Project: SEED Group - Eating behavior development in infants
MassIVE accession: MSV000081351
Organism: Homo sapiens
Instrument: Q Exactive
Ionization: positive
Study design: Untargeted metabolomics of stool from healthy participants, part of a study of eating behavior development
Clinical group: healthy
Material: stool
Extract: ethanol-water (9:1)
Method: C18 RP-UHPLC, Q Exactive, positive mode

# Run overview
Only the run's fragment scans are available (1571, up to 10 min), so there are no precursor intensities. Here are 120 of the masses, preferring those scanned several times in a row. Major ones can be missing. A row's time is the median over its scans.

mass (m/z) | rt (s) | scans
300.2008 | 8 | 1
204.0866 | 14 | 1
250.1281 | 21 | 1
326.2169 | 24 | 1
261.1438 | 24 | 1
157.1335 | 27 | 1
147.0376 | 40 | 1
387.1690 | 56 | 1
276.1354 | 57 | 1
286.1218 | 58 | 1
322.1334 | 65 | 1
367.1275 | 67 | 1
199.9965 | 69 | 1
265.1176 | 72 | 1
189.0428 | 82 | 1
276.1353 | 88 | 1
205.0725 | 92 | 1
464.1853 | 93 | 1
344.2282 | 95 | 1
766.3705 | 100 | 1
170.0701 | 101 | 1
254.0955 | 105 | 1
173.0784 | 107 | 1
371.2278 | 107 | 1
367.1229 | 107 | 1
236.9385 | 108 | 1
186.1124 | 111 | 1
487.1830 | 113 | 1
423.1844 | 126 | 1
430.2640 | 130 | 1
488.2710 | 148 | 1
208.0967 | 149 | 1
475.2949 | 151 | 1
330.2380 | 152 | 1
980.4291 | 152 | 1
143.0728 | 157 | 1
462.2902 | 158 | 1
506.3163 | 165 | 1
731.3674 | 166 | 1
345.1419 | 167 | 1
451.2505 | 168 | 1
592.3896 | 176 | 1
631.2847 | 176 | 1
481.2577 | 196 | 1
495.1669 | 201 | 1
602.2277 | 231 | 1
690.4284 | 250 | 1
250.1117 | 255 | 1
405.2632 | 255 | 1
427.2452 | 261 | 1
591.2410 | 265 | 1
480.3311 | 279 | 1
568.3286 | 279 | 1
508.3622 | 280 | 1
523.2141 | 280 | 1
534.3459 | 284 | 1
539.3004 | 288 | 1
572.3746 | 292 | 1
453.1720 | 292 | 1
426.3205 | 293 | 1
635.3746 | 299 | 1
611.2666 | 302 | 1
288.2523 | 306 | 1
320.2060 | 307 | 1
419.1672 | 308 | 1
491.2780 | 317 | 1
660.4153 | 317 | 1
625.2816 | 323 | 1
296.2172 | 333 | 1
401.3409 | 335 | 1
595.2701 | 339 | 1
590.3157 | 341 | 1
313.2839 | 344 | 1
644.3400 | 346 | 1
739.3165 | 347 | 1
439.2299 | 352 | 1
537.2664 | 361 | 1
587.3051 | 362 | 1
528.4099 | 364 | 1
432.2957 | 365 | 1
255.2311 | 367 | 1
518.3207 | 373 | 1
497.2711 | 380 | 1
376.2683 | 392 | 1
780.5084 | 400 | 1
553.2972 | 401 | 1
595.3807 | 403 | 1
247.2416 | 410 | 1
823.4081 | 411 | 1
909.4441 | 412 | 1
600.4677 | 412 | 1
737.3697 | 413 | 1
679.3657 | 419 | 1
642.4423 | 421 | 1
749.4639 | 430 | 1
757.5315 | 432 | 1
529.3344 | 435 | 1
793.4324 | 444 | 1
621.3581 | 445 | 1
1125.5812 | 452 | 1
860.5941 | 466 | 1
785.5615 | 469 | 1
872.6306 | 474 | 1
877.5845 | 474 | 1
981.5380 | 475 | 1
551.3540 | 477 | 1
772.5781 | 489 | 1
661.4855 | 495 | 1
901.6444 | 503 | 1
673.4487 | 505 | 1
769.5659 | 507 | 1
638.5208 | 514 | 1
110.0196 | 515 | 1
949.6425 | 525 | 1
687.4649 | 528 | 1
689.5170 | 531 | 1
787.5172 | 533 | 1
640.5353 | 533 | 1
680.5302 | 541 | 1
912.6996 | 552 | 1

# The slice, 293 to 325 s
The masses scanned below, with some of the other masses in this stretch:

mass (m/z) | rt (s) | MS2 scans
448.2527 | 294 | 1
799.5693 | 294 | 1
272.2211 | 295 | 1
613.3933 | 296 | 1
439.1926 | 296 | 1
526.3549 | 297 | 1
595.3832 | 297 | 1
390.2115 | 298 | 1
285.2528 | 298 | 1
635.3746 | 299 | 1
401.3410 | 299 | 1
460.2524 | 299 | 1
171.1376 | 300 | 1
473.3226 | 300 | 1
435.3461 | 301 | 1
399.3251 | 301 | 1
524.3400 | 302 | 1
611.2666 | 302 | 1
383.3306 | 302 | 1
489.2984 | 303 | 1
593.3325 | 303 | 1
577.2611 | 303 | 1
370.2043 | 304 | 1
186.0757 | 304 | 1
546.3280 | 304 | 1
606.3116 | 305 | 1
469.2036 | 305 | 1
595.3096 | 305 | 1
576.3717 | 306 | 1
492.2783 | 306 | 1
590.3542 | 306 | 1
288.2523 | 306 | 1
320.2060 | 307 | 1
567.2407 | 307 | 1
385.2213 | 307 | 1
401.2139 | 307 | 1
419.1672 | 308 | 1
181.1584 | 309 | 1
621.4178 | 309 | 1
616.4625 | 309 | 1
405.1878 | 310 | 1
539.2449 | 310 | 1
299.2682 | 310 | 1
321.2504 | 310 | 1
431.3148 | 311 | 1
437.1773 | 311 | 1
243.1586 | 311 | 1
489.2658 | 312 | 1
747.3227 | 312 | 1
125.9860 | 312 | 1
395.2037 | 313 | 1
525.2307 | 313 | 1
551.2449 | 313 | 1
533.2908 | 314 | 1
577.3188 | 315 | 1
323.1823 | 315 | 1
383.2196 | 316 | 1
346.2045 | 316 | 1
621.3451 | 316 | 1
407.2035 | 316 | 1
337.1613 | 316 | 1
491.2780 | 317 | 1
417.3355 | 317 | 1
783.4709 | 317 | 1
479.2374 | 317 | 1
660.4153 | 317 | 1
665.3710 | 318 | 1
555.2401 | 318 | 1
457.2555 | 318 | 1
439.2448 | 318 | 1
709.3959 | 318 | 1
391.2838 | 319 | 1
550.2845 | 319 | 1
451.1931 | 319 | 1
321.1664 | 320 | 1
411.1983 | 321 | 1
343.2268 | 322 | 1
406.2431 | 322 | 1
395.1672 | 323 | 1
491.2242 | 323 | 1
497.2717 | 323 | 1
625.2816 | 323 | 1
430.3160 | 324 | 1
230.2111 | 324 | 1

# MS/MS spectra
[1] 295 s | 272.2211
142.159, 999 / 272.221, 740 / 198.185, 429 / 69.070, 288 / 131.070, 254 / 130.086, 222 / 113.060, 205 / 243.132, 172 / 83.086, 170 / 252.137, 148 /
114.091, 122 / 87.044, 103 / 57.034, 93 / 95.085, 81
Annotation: Composition C15H30NO3+; not identified further. Confidence 0.99.
Assigned peaks:
  57.034 = C3H5O+
  69.070 = C5H9+
  83.086 = C6H11+
  87.044 = C4H7O2+
  95.085 = C7H11+
  113.060 = C6H9O2+
  114.091 = C6H12NO+
  130.086 = C6H12NO2+
  131.070 = C6H11O3+
  142.159 = C9H20N+
  198.185 = C12H24NO+ loss of C3H6O2
  272.221 = precursor

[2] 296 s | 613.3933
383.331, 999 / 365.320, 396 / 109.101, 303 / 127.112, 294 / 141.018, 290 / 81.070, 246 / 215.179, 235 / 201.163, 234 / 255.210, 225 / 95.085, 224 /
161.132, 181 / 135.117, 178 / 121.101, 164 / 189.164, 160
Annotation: Likely formula C33H56O10 ([M+H]+, ion C33H57O10+). Confidence 0.93. Likely class: Steroids and steroid derivatives.
Assigned peaks:
  81.070 = C6H9+
  95.085 = C7H11+
  109.101 = C8H13+
  121.101 = C9H13+
  127.112 = C8H15O+
  135.117 = C10H15+
  141.018 = C6H5O4+
  161.132 = C12H17+
  189.164 = C14H21+
  201.163 = C15H21+
  215.179 = C16H23+
  255.210 = C19H27+
  383.331 = C27H43O+

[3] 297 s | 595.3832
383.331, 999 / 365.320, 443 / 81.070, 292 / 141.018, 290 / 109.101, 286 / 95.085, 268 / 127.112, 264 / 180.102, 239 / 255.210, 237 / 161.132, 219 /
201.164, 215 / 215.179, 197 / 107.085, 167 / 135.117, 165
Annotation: Comes out with scan 2, and together they fit one molecule, C33H56O10, as [M+H]+ there and [M+H-H2O]+ here. That would make the ion C33H55O9+.
Assigned peaks:
  81.070 = C6H9+
  95.085 = C7H11+
  107.085 = C8H11+
  109.101 = C8H13+
  127.112 = C8H15O+
  135.117 = C10H15+
  141.018 = C6H5O4+
  161.132 = C12H17+
  201.164 = C15H21+
  215.179 = C16H23+
  255.210 = C19H27+
  365.320 = C27H41+
  383.331 = C27H43O+

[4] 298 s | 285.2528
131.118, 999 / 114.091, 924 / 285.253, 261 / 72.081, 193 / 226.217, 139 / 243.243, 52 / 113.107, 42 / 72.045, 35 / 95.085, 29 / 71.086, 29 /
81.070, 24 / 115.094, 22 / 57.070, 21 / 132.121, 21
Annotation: Likely formula C16H32N2O2 ([M+H]+, ion C16H33N2O2+). Confidence 0.99.
Structure candidates for C16H32N2O2 [M+H]+, most likely first:
  0.21 CCCCCCCCCC(=O)NCCCCNC(C)=O (in silico)
  0.79 other
Assigned peaks:
  72.081 = C4H10N+
  113.107 = C6H13N2+
  114.091 = C6H12NO+
  131.118 = C6H15N2O+
  226.217 = C14H28NO+ loss of C2H5NO
  243.243 = C14H31N2O+ loss of C2H2O
  285.253 = precursor

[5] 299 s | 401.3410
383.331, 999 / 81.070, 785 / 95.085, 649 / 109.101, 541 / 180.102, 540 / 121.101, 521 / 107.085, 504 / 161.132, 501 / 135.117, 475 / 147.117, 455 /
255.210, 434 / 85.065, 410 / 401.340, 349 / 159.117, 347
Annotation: Mass differences fit H2O to 383.331. Small ions: 161.132 C12H17+, 159.117 C12H15+, 147.117 C11H15+, 135.117 C10H15+, 121.101 C9H13+, 109.101 C8H13+, 107.085 C8H11+, 95.085 C7H11+, 85.065 C5H9O+, 81.070 C6H9+.

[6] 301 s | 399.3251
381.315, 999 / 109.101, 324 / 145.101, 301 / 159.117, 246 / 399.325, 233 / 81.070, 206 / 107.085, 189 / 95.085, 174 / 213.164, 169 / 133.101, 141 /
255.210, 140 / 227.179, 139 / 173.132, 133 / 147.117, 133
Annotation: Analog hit: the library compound | CC(C)CCCC(C)C1CCC2C3CC4OC45CC(O)CCC5(C)C3CCC12C | [M+H]+ | delta -4.0313 | -H4. 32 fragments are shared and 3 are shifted. That gives C27H42O2 ([M+H]+). Suggests four fewer hydrogens (two more double bonds or rings). The link is tentative.
Assigned peaks:
  81.070 = C6H9+
  95.085 = C7H11+
  107.085 = C8H11+
  109.101 = C8H13+
  145.101 = C11H13+
  147.117 = C11H15+
  159.117 = C12H15+
  173.132 = C13H17+
  213.164 = C16H21+
  227.179 = C17H23+
  255.210 = C19H27+
  381.315 = C27H41O+ loss of H2O
  399.325 = precursor

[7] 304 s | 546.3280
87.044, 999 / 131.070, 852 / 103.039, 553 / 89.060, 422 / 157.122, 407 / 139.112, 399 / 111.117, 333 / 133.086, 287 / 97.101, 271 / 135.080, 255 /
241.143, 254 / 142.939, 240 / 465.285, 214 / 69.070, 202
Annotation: Likely formula C27H44O10 ([M+NH4]+, ion C27H48NO10+). Confidence 0.95.
Assigned peaks:
  69.070 = C5H9+
  87.044 = C4H7O2+
  89.060 = C4H9O2+
  97.101 = C7H13+
  103.039 = C4H7O3+
  111.117 = C8H15+
  131.070 = C6H11O3+
  135.080 = C9H11O+
  139.112 = C9H15O+
  157.122 = C9H17O2+
  241.143 = C13H21O4+
  465.285 = C26H41O7+

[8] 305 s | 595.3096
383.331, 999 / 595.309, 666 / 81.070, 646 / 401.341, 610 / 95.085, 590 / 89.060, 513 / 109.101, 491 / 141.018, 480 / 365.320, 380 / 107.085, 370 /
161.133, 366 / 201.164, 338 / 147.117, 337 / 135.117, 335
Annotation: Likely formula C29H48O11 ([M+Na]+, ion C29H48NaO11+). Another ion of the same compound would help confirm this. Confidence 0.74.
Assigned peaks:
  81.070 = C6H9+
  89.060 = C4H9O2+
  95.085 = C7H11+
  107.085 = C8H11+
  109.101 = C8H13+
  135.117 = C10H15+
  141.018 = C6H5O4+
  147.117 = C11H15+
  161.133 = C12H17+
  201.164 = C15H21+
  365.320 = C27H41+
  595.309 = precursor

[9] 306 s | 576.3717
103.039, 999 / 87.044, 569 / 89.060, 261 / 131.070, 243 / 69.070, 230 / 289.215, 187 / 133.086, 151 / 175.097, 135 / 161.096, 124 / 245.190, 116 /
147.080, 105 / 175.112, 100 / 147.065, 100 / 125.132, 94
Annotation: Likely formula C29H50O10 ([M+NH4]+, ion C29H54NO10+). Confidence 0.92.
Assigned peaks:
  69.070 = C5H9+
  87.044 = C4H7O2+
  89.060 = C4H9O2+
  103.039 = C4H7O3+
  125.132 = C9H17+
  131.070 = C6H11O3+
  147.065 = C6H11O4+
  147.080 = C10H11O+
  161.096 = C11H13O+
  175.097 = C8H15O4+
  175.112 = C12H15O+
  245.190 = C17H25O+
  289.215 = C19H29O2+

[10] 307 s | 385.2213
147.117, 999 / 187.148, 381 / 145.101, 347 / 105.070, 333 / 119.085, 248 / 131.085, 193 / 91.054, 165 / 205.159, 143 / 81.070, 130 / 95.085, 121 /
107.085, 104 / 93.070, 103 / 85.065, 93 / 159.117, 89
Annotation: Level 3: related to the [M+H-H2O]+ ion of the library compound, CC(=O)CCC1=C(C)C(OC2OC(CO)C(O)C(O)C2O)C(O)CC1(C)C, with +CH2 (+14.0157 Da). (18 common, 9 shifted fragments) That gives C20H33O7+. Treat the relationship as a lead only.
Assigned peaks:
  81.070 = C6H9+
  91.054 = C7H7+
  93.070 = C7H9+
  95.085 = C7H11+
  105.070 = C8H9+
  107.085 = C8H11+
  119.085 = C9H11+
  131.085 = C10H11+
  145.101 = C11H13+
  147.117 = C11H15+
  159.117 = C12H15+
  187.148 = C14H19+
  205.159 = C14H21O+

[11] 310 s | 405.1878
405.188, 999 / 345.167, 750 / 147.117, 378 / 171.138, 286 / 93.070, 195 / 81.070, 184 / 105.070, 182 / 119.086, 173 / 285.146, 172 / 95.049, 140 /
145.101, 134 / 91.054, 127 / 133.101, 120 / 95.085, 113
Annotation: Likely formula C20H30O7 ([M+Na]+, ion C20H30NaO7+). Confidence 0.98.
Structure candidates for C20H30O7 [M+Na]+, most likely first:
  0.10 C=CCCCC(OC(C)=O)C1OCC(C(=C)C)C(OC(C)=O)C1OC(C)=O
  0.90 other
Assigned peaks:
  81.070 = C6H9+
  91.054 = C7H7+
  93.070 = C7H9+
  95.049 = C6H7O+
  95.085 = C7H11+
  105.070 = C8H9+
  119.086 = C9H11+
  145.101 = C11H13+
  147.117 = C11H15+
  171.138 = C10H19O2+
  285.146 = C16H22NaO3+
  345.167 = C18H26NaO5+ loss of C2H4O2
  405.188 = precursor

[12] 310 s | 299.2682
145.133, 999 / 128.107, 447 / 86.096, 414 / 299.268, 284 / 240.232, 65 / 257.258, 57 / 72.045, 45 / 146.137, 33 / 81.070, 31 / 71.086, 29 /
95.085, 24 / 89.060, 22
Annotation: Likely formula C17H34N2O2 ([M+H]+, ion C17H35N2O2+). Confidence 0.98. Likely class: Carboximidic acids and derivatives.
Structure candidates for C17H34N2O2 [M+H]+, most likely first:
  0.22 CCCCCCCCCC(=O)NCCCCCNC(C)=O (in silico)
  0.78 other
Assigned peaks:
  72.045 = C3H6NO+
  86.096 = C5H12N+
  128.107 = C7H14NO+
  145.133 = C7H17N2O+
  240.232 = C15H30NO+ loss of C2H5NO
  257.258 = C15H33N2O+ loss of C2H2O
  299.268 = precursor

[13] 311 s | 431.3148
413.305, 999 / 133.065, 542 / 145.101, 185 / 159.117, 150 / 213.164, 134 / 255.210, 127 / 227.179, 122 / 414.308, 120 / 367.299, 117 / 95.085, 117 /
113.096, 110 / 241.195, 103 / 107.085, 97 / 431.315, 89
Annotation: Composition C27H43O4+; not identified further. Confidence 1.00. Likely class: Steroids and steroid derivatives.
Assigned peaks:
  95.085 = C7H11+
  107.085 = C8H11+
  113.096 = C7H13O+
  133.065 = C9H9O+
  145.101 = C11H13+
  159.117 = C12H15+
  213.164 = C16H21+
  227.179 = C17H23+
  241.195 = C18H25+
  255.210 = C19H27+
  367.299 = C26H39O+ loss of CH2O2 + H2O
  413.305 = C27H41O3+ loss of H2O
  431.315 = precursor

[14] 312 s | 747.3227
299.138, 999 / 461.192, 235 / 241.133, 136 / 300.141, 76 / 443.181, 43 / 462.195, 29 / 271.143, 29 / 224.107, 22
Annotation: Tentatively C=CC1=C(C)C(=Cc2[nH]c(Cc3[nH]c(C=C4NC(=O)C(C)=C4C=C)c(C)c3CCC(=O)OCC3OC(O)C(O)C(O)C3O)c(CCC(=O)O)c2C)NC1=O or a related isomer (C39H46N4O11, [M+H]+). Confidence 0.52.
Structure candidates for C39H46N4O11 [M+H]+, most likely first:
  0.08 C=CC1=C(C)C(=Cc2[nH]c(Cc3[nH]c(C=C4NC(=O)C(C)=C4C=C)c(C)c3CCC(=O)OCC3OC(O)C(O)C(O)C3O)c(CCC(=O)O)c2C)NC1=O
  0.08 C=CC1=C(C)C(=Cc2[nH]c(Cc3[nH]c(C=C4NC(=O)C(C)=C4C=C)c(C)c3CCC(=O)O)c(CCC(=O)OC3OC(CO)C(O)C(O)C3O)c2C)NC1=O
  0.03 C=CC1=C(C)C(=Cc2[nH]c(Cc3[nH]c(C=C4NC(=O)C(C)=C4C=C)c(C)c3CCC(=O)O)c(CCC(=O)OC3C(O)OC(CO)C(O)C3O)c2C)NC1=O (in silico)
  0.81 other
Assigned peaks:
  241.133 = C15H17N2O+
  299.138 = C17H19N2O3+
  443.181 = C23H27N2O7+
  461.192 = C23H29N2O8+

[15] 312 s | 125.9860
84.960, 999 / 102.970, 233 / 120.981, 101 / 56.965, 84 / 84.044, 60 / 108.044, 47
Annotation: Likely calcium adduct ion: CaC3H4NO2+. Confidence 0.65.

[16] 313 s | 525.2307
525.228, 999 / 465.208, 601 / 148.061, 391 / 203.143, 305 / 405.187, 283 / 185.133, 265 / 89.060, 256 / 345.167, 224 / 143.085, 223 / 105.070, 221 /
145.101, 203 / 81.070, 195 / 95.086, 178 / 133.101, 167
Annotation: Likely formula C24H38O11 ([M+Na]+, ion C24H38NaO11+). Confidence 0.74.
Assigned peaks:
  81.070 = C6H9+
  89.060 = C4H9O2+
  95.086 = C7H11+
  105.070 = C8H9+
  143.085 = C11H11+
  145.101 = C11H13+
  185.133 = C14H17+
  203.143 = C14H19O+
  345.167 = C18H26NaO5+
  405.187 = C20H30NaO7+
  465.208 = C22H34NaO9+ loss of C2H4O2
  525.228 = precursor

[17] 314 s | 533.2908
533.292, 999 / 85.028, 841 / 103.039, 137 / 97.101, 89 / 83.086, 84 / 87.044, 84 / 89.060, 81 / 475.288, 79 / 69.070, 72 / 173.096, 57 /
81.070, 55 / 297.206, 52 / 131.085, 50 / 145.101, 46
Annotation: Best ion formula, uncertain: C24H46NaO11+. A better scan would help confirm this. Confidence 0.79.
Structure candidates for C24H46O11 [M+Na]+, most likely first:
  0.32 CCCCCCCC(=O)OCCOCCOCCOCCOCCOCCOCCOCC(=O)O
  0.08 CCCCC(CC)C(=O)OCCOCCOCCOCCOCCOCCOCCOCC(=O)O
  0.60 other
Assigned peaks:
  69.070 = C5H9+
  81.070 = C6H9+
  83.086 = C6H11+
  85.028 = C4H5O2+
  87.044 = C4H7O2+
  89.060 = C4H9O2+
  97.101 = C7H13+
  103.039 = C4H7O3+
  131.085 = C10H11+
  145.101 = C11H13+
  173.096 = C12H13O+
  297.206 = C17H29O4+
  533.292 = precursor

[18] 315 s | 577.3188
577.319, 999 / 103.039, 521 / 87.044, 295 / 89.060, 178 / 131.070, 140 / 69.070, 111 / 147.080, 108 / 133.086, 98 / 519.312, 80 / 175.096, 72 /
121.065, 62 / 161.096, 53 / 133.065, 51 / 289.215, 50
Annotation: Best ion formula, uncertain: C26H50NaO12+. A better scan would help confirm this. Confidence 0.69.
Structure candidates for C26H50O12 [M+Na]+, most likely first:
  0.21 CCCCCCCC(=O)OCCOCCOCCOCCOCCOCCOCCOCCOCC(=O)O
  0.12 CCCCC(CC)C(=O)OCCOCCOCCOCCOCCOCCOCCOCCOCC(=O)O
  0.67 other
Assigned peaks:
  69.070 = C5H9+
  87.044 = C4H7O2+
  89.060 = C4H9O2+
  103.039 = C4H7O3+
  121.065 = C8H9O+
  131.070 = C6H11O3+
  133.065 = C9H9O+
  147.080 = C10H11O+
  161.096 = C11H13O+
  175.096 = C8H15O4+
  289.215 = C19H29O2+
  519.312 = C24H48NaO10+ loss of C2H2O2
  577.319 = precursor

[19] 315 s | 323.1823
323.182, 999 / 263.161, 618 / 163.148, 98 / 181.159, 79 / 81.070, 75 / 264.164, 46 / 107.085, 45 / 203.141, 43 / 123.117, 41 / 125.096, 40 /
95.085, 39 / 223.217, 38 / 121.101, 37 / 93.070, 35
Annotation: Likely formula C16H28O5 ([M+Na]+, ion C16H28NaO5+). Confidence 0.76.
Assigned peaks:
  81.070 = C6H9+
  93.070 = C7H9+
  95.085 = C7H11+
  107.085 = C8H11+
  121.101 = C9H13+
  123.117 = C9H15+
  125.096 = C8H13O+
  163.148 = C12H19+
  181.159 = C12H21O+
  203.141 = C12H20NaO+
  263.161 = C14H24NaO3+ loss of C2H4O2
  323.182 = precursor

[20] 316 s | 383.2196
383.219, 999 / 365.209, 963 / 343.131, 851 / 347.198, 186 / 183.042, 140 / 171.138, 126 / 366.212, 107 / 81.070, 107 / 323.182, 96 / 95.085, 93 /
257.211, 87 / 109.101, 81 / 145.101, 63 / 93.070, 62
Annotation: Best ion formula, uncertain: C22H32NaO4+. A better scan would help confirm this. Confidence 0.69.
Assigned peaks:
  81.070 = C6H9+
  93.070 = C7H9+
  95.085 = C7H11+
  109.101 = C8H13+
  145.101 = C11H13+
  171.138 = C10H19O2+
  183.042 = C10H8NaO2+
  257.211 = C15H29O3+
  365.209 = C22H30NaO3+ loss of H2O
  383.219 = precursor

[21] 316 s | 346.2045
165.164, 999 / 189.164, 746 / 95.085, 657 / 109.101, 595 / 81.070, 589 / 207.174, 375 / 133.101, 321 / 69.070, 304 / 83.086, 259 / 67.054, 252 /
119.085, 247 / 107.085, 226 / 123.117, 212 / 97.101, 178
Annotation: Composition C17H32NO4S+; not identified further. Confidence 0.97.
Assigned peaks:
  67.054 = C5H7+
  69.070 = C5H9+
  81.070 = C6H9+
  83.086 = C6H11+
  95.085 = C7H11+
  97.101 = C7H13+
  107.085 = C8H11+
  109.101 = C8H13+
  119.085 = C9H11+
  123.117 = C9H15+
  165.164 = C12H21+
  189.164 = C14H21+
  207.174 = C14H23O+

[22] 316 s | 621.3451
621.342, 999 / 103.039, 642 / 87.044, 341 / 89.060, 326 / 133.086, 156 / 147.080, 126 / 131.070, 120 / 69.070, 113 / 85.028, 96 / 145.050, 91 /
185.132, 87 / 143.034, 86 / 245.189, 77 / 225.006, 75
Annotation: Likely formula C28H54O13 ([M+Na]+, ion C28H54NaO13+). A better scan would help confirm this. Confidence 0.87.
Structure candidates for C28H54O13 [M+Na]+, most likely first:
  0.39 CCCCCCCC(=O)OCCOCCOCCOCCOCCOCCOCCOCCOCCOCC(=O)O
  0.06 CCCCC(CC)C(=O)OCCOCCOCCOCCOCCOCCOCCOCCOCCOCC(=O)O
  0.55 other
Assigned peaks:
  69.070 = C5H9+
  85.028 = C4H5O2+
  87.044 = C4H7O2+
  89.060 = C4H9O2+
  103.039 = C4H7O3+
  131.070 = C6H11O3+
  143.034 = C6H7O4+
  145.050 = C6H9O4+
  147.080 = C10H11O+
  185.132 = C14H17+
  245.189 = C17H25O+
  621.342 = precursor

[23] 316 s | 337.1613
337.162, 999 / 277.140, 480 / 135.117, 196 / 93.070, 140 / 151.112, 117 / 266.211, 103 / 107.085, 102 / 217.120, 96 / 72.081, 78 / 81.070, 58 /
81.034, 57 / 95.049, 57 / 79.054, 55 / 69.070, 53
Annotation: Best ion formula, uncertain: C16H26NaO6+. Confidence 0.74.
Structure candidates for C16H26O6 [M+Na]+, most likely first:
  0.23 CC(=O)OCC(C)C1CC(OC(C)=O)C(C)C1COC(C)=O
  0.11 CC(=O)OCC1(C)CCCC(OC(C)=O)C1(C)COC(C)=O
  0.08 CC(=O)OC1CC(C)(C(C)C)CC(OC(C)=O)C1OC(C)=O
  0.08 CC(=O)OCC(OC(C)=O)C(C)(C)C(C=C(C)C)OC(C)=O
  0.50 other
Assigned peaks:
  69.070 = C5H9+
  79.054 = C6H7+
  81.034 = C5H5O+
  81.070 = C6H9+
  93.070 = C7H9+
  95.049 = C6H7O+
  107.085 = C8H11+
  135.117 = C10H15+
  151.112 = C10H15O+
  217.120 = C12H18NaO2+
  277.140 = C14H22NaO4+ loss of C2H4O2
  337.162 = precursor

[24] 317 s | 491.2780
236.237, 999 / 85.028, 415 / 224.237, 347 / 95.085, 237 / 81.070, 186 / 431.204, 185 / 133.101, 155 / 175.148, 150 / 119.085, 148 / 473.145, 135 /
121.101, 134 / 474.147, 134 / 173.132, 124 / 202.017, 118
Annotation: Small ions: 173.132 C13H17+, 121.101 C9H13+, 119.085 C9H11+, 95.085 C7H11+, 85.028 C4H5O2+, 81.070 C6H9+. Tentative formulas, best first: C23H43N2O7S+, score 0.08.

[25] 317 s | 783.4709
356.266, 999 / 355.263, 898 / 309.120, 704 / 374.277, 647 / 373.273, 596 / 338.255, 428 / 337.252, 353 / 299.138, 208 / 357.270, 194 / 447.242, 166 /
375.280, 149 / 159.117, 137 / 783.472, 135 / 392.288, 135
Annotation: Best ion formula, uncertain: C36H72NaO16+. Another ion of the same compound would help confirm this.

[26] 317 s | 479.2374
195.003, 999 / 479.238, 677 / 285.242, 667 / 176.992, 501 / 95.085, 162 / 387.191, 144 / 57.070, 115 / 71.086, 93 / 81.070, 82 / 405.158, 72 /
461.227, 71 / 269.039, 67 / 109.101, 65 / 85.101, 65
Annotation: Likely formula C20H41O9P ([M+Na]+, ion C20H41NaO9P+). Confidence 0.95. Likely class: Glycerophospholipids.
Assigned peaks:
  57.070 = C4H9+
  71.086 = C5H11+
  81.070 = C6H9+
  85.101 = C6H13+
  95.085 = C7H11+
  109.101 = C8H13+
  176.992 = C3H7NaO5P+
  195.003 = C3H9NaO6P+
  269.039 = C6H15NaO8P+
  285.242 = C17H33O3+
  387.191 = C17H33NaO6P+ loss of C3H8O3
  461.227 = C20H39NaO8P+ loss of H2O
  479.238 = precursor

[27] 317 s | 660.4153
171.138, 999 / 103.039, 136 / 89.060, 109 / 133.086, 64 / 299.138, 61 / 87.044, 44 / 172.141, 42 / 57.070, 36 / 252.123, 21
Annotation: Likely CCCCCCCC(=O)OCCOCCOCCOCCOCCOCCOCCOCCOCCOCCOCC(=O)O (C30H58O14, [M+NH4]+). Confidence 0.71.
Structure candidates for C30H58O14 [M+NH4]+, most likely first:
  0.71 CCCCCCCC(=O)OCCOCCOCCOCCOCCOCCOCCOCCOCCOCCOCC(=O)O
  0.29 other
Assigned peaks:
  87.044 = C4H7O2+
  89.060 = C4H9O2+
  103.039 = C4H7O3+ (piece *CCOCC(=O)O)
  171.138 = C10H19O2+ (piece *CCOC(=O)CCCCCCC)

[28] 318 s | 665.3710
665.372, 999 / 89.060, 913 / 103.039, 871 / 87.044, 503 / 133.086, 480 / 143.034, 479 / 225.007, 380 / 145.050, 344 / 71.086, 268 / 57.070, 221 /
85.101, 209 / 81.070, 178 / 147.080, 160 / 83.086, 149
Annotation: Elutes with scan 27, and together they fit one molecule, C30H58O14, as [M+NH4]+ there and [M+Na]+ here. That would make the ion C30H58NaO14+.
Structure candidates for C30H58O14 [M+Na]+, most likely first:
  0.26 CCCCCCCC(=O)OCCOCCOCCOCCOCCOCCOCCOCCOCCOCCOCC(=O)O
  0.08 CCCCC(CC)C(=O)OCCOCCOCCOCCOCCOCCOCCOCCOCCOCCOCC(=O)O
  0.66 other
Assigned peaks:
  57.070 = C4H9+
  71.086 = C5H11+
  81.070 = C6H9+
  83.086 = C6H11+
  85.101 = C6H13+
  87.044 = C4H7O2+
  89.060 = C4H9O2+
  103.039 = C4H7O3+
  143.034 = C6H7O4+
  145.050 = C6H9O4+
  147.080 = C10H11O+
  665.372 = precursor

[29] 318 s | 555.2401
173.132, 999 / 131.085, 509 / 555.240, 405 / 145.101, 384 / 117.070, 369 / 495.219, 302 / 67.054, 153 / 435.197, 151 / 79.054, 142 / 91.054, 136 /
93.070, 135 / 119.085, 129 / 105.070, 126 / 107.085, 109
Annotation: Likely formula C25H40O12 ([M+Na]+, ion C25H40NaO12+). Another ion of the same compound would help confirm this. Confidence 0.72.
Assigned peaks:
  67.054 = C5H7+
  79.054 = C6H7+
  91.054 = C7H7+
  93.070 = C7H9+
  105.070 = C8H9+
  107.085 = C8H11+
  117.070 = C9H9+
  119.085 = C9H11+
  131.085 = C10H11+
  145.101 = C11H13+
  173.132 = C13H17+
  435.197 = C21H32NaO8+
  495.219 = C23H36NaO10+ loss of C2H4O2
  555.240 = precursor

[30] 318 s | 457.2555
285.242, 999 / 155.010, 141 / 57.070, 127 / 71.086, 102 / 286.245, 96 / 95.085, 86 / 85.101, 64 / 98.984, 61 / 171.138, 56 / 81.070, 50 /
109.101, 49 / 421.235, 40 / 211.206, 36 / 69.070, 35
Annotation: Appears at about the same time as scan 26, and together they fit one molecule, C20H41O9P, as [M+Na]+ there and [M+H]+ here. A weak lead: LPG 14:0, C20H41O9P, [M+H]+. Confidence 0.67.
Assigned peaks:
  57.070 = C4H9+
  71.086 = C5H11+
  81.070 = C6H9+
  85.101 = C6H13+
  95.085 = C7H11+
  98.984 = H4O4P+
  109.101 = C8H13+
  155.010 = C3H8O5P+
  171.138 = C10H19O2+
  285.242 = C17H33O3+

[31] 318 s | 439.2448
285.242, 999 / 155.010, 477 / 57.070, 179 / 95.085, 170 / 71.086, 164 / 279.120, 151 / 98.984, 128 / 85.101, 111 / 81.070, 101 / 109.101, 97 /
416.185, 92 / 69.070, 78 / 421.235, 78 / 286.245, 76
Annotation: Elutes with scan 30, and the two masses fit one molecule, C20H41O9P, as [M+H]+ there and [M+H-H2O]+ here. A weak lead: LPG 14:0, C20H41O9P, [M+H-H2O]+. Confidence 0.66.
Assigned peaks:
  57.070 = C4H9+
  69.070 = C5H9+
  71.086 = C5H11+
  81.070 = C6H9+
  85.101 = C6H13+
  95.085 = C7H11+
  98.984 = H4O4P+
  109.101 = C8H13+
  155.010 = C3H8O5P+
  285.242 = C17H33O3+
  421.235 = C20H38O7P+ loss of H2O

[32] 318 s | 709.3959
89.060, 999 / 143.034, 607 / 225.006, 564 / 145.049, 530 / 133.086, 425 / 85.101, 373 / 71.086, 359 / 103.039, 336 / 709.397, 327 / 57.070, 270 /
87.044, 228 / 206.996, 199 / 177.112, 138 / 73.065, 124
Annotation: Best ion formula, uncertain: C32H62NaO15+. Another ion of the same compound would help confirm this. Confidence 0.73.
Assigned peaks:
  57.070 = C4H9+
  71.086 = C5H11+
  73.065 = C4H9O+
  85.101 = C6H13+
  87.044 = C4H7O2+
  89.060 = C4H9O2+
  103.039 = C4H7O3+
  143.034 = C6H7O4+
  145.049 = C6H9O4+
  177.112 = C8H17O4+
  709.397 = precursor

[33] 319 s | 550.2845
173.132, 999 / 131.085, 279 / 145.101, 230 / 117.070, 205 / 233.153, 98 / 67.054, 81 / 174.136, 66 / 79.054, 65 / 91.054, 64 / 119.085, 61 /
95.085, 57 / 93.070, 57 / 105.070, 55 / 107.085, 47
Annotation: Appears at about the same time as scan 29, and the two masses fit one molecule, C25H40O12, as [M+Na]+ there and [M+NH4]+ here. So this ion is probably C25H44NO12+.
Assigned peaks:
  67.054 = C5H7+
  79.054 = C6H7+
  91.054 = C7H7+
  93.070 = C7H9+
  95.085 = C7H11+
  105.070 = C8H9+
  107.085 = C8H11+
  117.070 = C9H9+
  119.085 = C9H11+
  131.085 = C10H11+
  145.101 = C11H13+
  173.132 = C13H17+
  233.153 = C15H21O2+

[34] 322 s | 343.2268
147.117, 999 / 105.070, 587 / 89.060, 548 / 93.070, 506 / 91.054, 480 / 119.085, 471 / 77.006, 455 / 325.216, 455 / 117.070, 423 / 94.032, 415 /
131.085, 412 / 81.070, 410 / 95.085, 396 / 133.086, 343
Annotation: Composition C22H31O3+; not identified further. Confidence 1.00.
Structure candidates for C22H32O4 [M+H-H2O]+, most likely first:
  0.06 Iloprost, CC#CCC(C)C(O)C=CC1C(O)CC2CC(=CCCCC(=O)O)CC21
  0.94 other
Assigned peaks:
  81.070 = C6H9+
  91.054 = C7H7+
  93.070 = C7H9+
  95.085 = C7H11+
  105.070 = C8H9+
  117.070 = C9H9+
  119.085 = C9H11+
  131.085 = C10H11+
  147.117 = C11H15+
  325.216 = C22H29O2+ loss of H2O

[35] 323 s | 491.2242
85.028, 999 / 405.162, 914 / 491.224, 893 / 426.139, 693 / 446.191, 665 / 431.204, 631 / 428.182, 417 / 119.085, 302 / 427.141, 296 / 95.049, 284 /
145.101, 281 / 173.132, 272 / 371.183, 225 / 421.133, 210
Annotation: Likely formula C24H36O9 ([M+Na]+, ion C24H36NaO9+). Confidence 0.90.
Assigned peaks:
  85.028 = C4H5O2+
  95.049 = C6H7O+
  119.085 = C9H11+
  145.101 = C11H13+
  173.132 = C13H17+
  371.183 = C20H28NaO5+
  431.204 = C22H32NaO7+ loss of C2H4O2
  446.191 = C22H31NaO8+•
  491.224 = precursor

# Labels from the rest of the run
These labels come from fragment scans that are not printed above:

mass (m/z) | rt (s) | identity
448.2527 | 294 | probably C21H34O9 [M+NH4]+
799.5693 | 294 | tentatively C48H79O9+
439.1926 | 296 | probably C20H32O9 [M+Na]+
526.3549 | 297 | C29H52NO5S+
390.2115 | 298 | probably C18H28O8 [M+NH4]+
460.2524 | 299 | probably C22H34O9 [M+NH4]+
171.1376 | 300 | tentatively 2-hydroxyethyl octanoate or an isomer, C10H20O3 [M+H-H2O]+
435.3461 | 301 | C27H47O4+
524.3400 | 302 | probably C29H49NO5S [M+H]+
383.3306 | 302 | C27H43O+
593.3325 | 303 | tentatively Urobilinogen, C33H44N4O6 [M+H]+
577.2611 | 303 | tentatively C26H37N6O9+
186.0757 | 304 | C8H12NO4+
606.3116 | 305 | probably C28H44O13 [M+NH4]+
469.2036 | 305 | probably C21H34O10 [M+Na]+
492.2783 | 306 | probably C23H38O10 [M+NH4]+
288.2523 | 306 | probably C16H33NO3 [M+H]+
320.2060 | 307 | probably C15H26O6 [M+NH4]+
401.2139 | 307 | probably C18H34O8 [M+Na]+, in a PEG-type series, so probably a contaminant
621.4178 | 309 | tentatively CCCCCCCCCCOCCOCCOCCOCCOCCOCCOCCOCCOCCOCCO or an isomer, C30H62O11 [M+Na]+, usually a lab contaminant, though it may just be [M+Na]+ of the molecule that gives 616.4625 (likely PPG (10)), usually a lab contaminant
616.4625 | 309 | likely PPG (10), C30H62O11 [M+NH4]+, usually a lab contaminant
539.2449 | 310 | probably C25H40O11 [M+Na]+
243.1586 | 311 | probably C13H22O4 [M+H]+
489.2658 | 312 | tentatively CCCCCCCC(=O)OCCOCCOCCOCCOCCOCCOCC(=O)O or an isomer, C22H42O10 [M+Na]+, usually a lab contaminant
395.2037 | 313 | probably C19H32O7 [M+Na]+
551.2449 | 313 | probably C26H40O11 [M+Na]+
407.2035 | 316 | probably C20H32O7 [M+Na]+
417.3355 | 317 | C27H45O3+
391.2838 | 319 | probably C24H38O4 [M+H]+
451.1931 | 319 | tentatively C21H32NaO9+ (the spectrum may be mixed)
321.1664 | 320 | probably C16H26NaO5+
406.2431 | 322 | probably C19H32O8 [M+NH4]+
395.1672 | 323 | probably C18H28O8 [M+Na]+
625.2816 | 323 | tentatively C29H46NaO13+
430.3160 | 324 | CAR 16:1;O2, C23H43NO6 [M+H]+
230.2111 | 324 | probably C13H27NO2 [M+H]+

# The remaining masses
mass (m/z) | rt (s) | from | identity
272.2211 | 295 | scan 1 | C15H30NO3+
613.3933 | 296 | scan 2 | probably C33H56O10 [M+H]+
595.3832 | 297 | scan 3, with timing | probably [M+H-H2O]+ of the molecule that gives 613.3933 (C33H56O10)
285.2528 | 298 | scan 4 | probably C16H32N2O2 [M+H]+
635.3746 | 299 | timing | probably [M+Na]+ of the molecule that gives 613.3933 (C33H56O10)
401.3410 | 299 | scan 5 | unassigned
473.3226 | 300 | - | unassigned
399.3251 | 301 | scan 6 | probably C27H42O2 [M+H]+
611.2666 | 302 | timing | probably [M+Na]+ of the molecule that gives 606.3116 (C28H44O13)
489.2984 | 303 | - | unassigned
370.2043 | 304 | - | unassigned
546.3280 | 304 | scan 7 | probably C27H44O10 [M+NH4]+
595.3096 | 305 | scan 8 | probably C29H48O11 [M+Na]+
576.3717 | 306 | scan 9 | probably C29H50O10 [M+NH4]+
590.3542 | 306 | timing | probably [M+NH4]+ of the molecule that gives 595.3096 (C29H48O11)
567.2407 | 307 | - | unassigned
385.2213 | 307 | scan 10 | C20H33O7+
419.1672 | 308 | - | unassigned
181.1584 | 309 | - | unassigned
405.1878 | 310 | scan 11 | probably C20H30O7 [M+Na]+
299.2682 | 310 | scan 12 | probably C17H34N2O2 [M+H]+
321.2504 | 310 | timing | probably [M+Na]+ of the molecule that gives 299.2682 (C17H34N2O2)
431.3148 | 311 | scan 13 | C27H43O4+
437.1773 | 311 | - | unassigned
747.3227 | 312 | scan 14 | tentatively C=CC1=C(C)C(=Cc2[nH]c(Cc3[nH]c(C=C4NC(=O)C(C)=C4C=C)c(C)c3CCC(=O)OCC3OC(O)C(O)C(O)C3O)c(CCC(=O)O)c2C)NC1=O or an isomer, C39H46N4O11 [M+H]+
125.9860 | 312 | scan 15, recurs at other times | probably a calcium adduct ion (perhaps background, or a peak's tail)
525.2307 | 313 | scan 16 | probably C24H38O11 [M+Na]+
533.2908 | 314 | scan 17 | tentatively C24H46NaO11+, in a PEG-type series, so probably a contaminant
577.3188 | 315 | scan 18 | tentatively C26H50NaO12+, in a PEG-type series, so probably a contaminant
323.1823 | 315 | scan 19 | probably C16H28O5 [M+Na]+
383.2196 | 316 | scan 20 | tentatively C22H32NaO4+
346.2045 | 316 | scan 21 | C17H32NO4S+
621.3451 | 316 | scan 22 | probably C28H54O13 [M+Na]+, in a PEG-type series, so probably a contaminant
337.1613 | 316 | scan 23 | tentatively C16H26NaO6+
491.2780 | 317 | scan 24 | unassigned
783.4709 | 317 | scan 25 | tentatively C36H72NaO16+
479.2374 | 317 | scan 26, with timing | probably [M+Na]+ of the molecule that gives 457.2555 (tentatively LPG 14:0)
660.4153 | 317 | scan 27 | likely CCCCCCCC(=O)OCCOCCOCCOCCOCCOCCOCCOCCOCCOCCOCC(=O)O, C30H58O14 [M+NH4]+, usually a lab contaminant
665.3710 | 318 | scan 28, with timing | probably [M+Na]+ of the molecule that gives 660.4153 (C30H58O14), usually a lab contaminant
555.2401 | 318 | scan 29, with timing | probably [M+Na]+ of the molecule that gives 550.2845 (C25H40O12)
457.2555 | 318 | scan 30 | tentatively LPG 14:0, C20H41O9P [M+H]+
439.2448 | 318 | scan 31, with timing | probably [M+H-H2O]+ of the molecule that gives 457.2555 (tentatively LPG 14:0)
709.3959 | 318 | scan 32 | tentatively C32H62NaO15+, in a PEG-type series, so probably a contaminant
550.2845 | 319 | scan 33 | probably C25H40O12 [M+NH4]+
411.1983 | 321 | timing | probably [M+Na]+ of the molecule that gives 406.2431 (C19H32O8)
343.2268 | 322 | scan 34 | C22H31O3+
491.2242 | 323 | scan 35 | probably C24H36O9 [M+Na]+
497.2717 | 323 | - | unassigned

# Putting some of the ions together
- At 296 s, 3 masses probably come from one molecule, C33H56O10: 613.3933 [M+H]+, 635.3746 [M+Na]+ and 595.3832 [M+H-H2O]+.
- At 305 s, 2 masses probably come from one molecule, C28H44O13: 606.3116 [M+NH4]+ and 611.2666 [M+Na]+.
- At 305 s, 2 masses probably come from one molecule, C29H48O11: 595.3096 [M+Na]+ and 590.3542 [M+NH4]+.
- At 310 s, 2 masses probably come from one molecule, C17H34N2O2: 299.2682 [M+H]+ and 321.2504 [M+Na]+.
- At 317 s, 2 masses probably come from one molecule, likely CCCCCCCC(=O)OCCOCCOCCOCCOCCOCCOCCOCCOCCOCCOCC(=O)O (C30H58O14), usually a lab contaminant: 660.4153 [M+NH4]+ and 665.3710 [M+Na]+.
- At 318 s, 3 masses probably come from one molecule, tentatively LPG 14:0 (C20H41O9P): 457.2555 [M+H]+, 479.2374 [M+Na]+ and 439.2448 [M+H-H2O]+.
- At 319 s, 2 masses probably come from one molecule, C25H40O12: 550.2845 [M+NH4]+ and 555.2401 [M+Na]+.
- At 322 s, 2 masses probably come from one molecule, C19H32O8: 406.2431 [M+NH4]+ and 411.1983 [M+Na]+.